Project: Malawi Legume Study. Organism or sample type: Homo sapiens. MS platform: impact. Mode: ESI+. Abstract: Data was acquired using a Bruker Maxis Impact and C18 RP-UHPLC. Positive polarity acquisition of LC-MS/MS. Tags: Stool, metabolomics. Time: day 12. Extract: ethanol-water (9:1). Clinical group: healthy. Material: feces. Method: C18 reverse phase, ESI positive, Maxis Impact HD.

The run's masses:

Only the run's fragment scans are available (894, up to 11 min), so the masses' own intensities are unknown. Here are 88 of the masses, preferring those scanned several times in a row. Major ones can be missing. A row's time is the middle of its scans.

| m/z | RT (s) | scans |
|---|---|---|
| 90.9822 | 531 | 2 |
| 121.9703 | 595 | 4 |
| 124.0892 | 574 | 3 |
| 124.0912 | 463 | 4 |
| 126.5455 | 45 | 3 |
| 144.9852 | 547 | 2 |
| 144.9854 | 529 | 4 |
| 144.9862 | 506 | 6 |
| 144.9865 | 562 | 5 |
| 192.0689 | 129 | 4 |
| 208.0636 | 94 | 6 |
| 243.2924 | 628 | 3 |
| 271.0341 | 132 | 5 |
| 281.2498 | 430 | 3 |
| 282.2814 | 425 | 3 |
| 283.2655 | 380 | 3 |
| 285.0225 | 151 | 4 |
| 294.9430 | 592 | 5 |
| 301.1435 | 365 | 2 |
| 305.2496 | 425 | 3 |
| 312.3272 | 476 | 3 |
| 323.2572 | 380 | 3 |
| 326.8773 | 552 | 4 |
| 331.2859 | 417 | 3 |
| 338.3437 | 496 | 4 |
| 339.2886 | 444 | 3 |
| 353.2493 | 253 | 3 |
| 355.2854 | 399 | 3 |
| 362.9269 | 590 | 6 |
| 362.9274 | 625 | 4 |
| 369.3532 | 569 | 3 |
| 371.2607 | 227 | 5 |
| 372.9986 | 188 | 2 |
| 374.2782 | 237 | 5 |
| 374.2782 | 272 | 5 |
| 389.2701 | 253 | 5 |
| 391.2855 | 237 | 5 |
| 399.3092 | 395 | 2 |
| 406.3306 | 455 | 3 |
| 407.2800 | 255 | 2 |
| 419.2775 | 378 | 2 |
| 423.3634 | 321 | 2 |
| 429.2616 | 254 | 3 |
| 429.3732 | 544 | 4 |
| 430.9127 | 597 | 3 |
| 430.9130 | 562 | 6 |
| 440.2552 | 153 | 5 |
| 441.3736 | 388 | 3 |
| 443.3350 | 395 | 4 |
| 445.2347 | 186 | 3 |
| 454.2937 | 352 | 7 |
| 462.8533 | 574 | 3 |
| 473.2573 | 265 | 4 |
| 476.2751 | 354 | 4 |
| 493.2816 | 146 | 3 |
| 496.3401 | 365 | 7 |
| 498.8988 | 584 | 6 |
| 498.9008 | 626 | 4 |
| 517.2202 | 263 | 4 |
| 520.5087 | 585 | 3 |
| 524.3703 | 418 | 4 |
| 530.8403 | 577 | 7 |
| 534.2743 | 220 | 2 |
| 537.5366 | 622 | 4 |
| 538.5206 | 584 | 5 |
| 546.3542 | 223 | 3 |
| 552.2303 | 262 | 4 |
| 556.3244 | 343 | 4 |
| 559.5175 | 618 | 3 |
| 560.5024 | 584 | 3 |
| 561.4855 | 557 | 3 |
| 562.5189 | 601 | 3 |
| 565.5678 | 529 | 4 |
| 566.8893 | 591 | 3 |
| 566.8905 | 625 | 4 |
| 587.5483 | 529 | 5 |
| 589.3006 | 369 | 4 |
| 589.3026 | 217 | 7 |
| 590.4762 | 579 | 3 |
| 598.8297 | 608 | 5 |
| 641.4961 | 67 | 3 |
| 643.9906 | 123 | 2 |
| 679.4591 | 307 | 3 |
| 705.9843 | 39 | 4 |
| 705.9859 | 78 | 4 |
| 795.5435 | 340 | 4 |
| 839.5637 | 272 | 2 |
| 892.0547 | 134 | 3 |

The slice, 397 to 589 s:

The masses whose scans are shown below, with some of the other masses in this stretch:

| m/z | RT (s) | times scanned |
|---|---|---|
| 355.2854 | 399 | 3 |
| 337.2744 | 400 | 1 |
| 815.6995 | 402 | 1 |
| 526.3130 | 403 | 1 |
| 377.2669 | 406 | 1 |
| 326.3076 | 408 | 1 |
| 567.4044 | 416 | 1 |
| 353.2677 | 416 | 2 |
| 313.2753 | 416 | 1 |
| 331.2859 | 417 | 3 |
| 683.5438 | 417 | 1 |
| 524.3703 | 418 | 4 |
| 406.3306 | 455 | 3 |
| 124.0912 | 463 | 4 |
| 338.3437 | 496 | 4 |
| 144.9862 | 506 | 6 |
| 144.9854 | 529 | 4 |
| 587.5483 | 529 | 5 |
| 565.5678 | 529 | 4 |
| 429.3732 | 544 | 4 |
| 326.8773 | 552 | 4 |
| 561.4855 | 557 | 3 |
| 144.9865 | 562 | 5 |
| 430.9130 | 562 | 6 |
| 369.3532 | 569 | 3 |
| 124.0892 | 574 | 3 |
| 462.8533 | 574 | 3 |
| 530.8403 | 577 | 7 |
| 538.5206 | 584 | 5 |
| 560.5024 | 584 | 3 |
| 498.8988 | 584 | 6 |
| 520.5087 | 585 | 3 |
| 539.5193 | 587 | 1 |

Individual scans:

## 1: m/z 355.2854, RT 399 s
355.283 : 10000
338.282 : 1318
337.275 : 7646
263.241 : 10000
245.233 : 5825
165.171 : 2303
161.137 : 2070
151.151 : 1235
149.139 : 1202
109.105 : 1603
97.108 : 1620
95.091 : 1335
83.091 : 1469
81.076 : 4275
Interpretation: Composition C21H39O4+; not identified further. Some main peaks are unassigned, so the spectrum may be mixed.

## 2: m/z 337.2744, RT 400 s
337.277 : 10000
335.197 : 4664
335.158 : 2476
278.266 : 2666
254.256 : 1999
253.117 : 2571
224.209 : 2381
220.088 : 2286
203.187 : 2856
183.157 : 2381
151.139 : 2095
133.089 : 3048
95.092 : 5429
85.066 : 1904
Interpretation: Composition C21H37O3+; not identified further. This scan alone may not settle the call.

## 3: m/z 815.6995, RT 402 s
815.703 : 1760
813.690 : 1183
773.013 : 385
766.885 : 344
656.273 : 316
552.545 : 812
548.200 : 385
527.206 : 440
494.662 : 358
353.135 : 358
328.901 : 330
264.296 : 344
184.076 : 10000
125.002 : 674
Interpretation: C47H96N2O6P+; most likely C47H95N2O6P as [M+H]+. No structure assigned. Estimated probability 0.96. Likely class: Sphingolipids.
Fragment ions: 815.703 precursor | 184.076 C12H10NO+

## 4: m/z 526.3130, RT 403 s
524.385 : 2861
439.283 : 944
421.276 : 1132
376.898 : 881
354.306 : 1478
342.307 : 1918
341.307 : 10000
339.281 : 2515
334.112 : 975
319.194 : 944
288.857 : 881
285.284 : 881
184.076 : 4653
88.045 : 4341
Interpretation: A weak lead: LPS 18:0, C24H48NO9P, [M+H]+. This scan alone may not settle the call. Estimated probability 0.69.
Fragment ions: 439.283 C21H44O7P+ (loss of C3H5NO2) | 341.307 C21H41O3+ (loss of C3H8NO6P) | 184.076 C12H10NO+

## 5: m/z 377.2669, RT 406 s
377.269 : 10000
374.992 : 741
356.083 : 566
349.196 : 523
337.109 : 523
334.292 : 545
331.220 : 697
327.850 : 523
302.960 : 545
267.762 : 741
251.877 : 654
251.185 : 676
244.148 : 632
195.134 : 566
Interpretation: Best ion formula, uncertain: C21H38NaO4+. This scan alone may not settle the call.

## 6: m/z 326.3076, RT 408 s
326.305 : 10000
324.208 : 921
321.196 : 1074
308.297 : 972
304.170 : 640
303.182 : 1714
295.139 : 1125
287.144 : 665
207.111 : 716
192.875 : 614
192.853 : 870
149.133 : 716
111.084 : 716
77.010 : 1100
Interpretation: Composition C20H40NO2+; not identified further. This scan alone may not settle the call.

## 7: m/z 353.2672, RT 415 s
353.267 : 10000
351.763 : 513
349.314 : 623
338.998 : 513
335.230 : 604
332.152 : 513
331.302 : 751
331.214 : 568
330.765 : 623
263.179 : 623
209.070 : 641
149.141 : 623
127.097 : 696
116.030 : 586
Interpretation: Best ion formula, uncertain: C21H37O4+. This scan alone may not settle the call.

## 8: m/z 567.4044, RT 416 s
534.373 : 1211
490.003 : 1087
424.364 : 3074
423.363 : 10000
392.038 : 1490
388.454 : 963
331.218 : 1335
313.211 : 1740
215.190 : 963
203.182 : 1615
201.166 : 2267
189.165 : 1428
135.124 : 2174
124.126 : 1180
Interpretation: Best ion formula, uncertain: C36H55O5+. This scan alone may not settle the call. Some main peaks are unassigned, so the spectrum may be mixed.

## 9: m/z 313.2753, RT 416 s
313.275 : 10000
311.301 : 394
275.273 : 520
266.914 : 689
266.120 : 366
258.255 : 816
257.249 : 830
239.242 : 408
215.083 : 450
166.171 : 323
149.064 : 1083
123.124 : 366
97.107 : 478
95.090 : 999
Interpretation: Best ion formula, uncertain: C19H37O3+. This scan alone may not settle the call.

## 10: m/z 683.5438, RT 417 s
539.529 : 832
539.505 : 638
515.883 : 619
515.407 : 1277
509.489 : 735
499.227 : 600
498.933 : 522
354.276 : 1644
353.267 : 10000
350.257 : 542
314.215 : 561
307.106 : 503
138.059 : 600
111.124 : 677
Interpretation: Composition C38H76NaO8+; not identified further. This scan alone may not settle the call. Estimated probability 0.97.
Fragment ions: 539.505 C34H67O4+ (loss of C4H9NaO4) | 509.489 C33H65O3+ (loss of C5H11NaO5)

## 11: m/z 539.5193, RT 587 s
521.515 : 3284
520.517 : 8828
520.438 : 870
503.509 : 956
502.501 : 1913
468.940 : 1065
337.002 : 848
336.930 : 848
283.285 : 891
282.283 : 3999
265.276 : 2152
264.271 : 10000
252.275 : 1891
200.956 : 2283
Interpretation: Best ion formula, uncertain: C34H68NO3+. What was isolated is the M+1 isotope of that ion.

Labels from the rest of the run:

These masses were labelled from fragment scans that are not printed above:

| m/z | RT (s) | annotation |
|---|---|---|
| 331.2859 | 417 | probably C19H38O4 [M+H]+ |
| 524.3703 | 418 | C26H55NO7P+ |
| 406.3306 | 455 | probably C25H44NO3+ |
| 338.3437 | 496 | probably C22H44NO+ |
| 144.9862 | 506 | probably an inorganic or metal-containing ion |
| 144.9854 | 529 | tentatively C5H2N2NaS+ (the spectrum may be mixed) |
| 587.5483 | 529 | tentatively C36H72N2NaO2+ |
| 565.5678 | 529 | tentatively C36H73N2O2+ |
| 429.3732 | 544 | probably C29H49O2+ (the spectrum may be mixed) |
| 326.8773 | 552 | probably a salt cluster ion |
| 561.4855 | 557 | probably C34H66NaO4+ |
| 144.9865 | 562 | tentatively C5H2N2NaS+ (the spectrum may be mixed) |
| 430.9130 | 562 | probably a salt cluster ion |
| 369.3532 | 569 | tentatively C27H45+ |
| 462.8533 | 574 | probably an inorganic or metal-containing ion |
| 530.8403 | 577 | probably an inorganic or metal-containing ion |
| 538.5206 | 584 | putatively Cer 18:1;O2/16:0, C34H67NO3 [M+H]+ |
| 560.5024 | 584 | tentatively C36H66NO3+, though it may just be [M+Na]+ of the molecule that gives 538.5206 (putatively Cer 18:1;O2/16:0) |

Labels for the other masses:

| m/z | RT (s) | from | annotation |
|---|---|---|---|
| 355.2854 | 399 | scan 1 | probably C21H39O4+ (the spectrum may be mixed) |
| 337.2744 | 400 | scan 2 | probably C21H37O3+ |
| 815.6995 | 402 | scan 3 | probably C47H95N2O6P [M+H]+ |
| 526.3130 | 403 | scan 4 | tentatively LPS 18:0, C24H48NO9P [M+H]+ |
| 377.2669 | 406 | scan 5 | tentatively C21H38NaO4+ |
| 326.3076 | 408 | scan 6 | probably C20H40NO2+ |
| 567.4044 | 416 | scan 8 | tentatively C36H55O5+ (the spectrum may be mixed) |
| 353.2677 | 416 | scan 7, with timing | tentatively C21H37O4+, though it may just be [M+Na]+ of the molecule that gives 331.2859 (C19H38O4) |
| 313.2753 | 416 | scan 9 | tentatively C19H37O3+ |
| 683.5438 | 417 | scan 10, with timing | probably [2M+Na]+ of the molecule that gives 331.2859 (C19H38O4) |
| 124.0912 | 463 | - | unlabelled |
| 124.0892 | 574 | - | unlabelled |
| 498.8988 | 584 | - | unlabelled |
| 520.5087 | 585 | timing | probably [M+H-H2O]+ of the molecule that gives 538.5206 (putatively Cer 18:1;O2/16:0) |
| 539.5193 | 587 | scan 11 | perhaps an isotope peak of C34H68NO3+ |

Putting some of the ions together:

- At 417 s, 2 masses probably come from one molecule, C19H38O4: 331.2859 [M+H]+ and 683.5438 [2M+Na]+.
- At 584 s, 2 masses probably come from one molecule, putatively Cer 18:1;O2/16:0 (C34H67NO3): 538.5206 [M+H]+ and 520.5087 [M+H-H2O]+.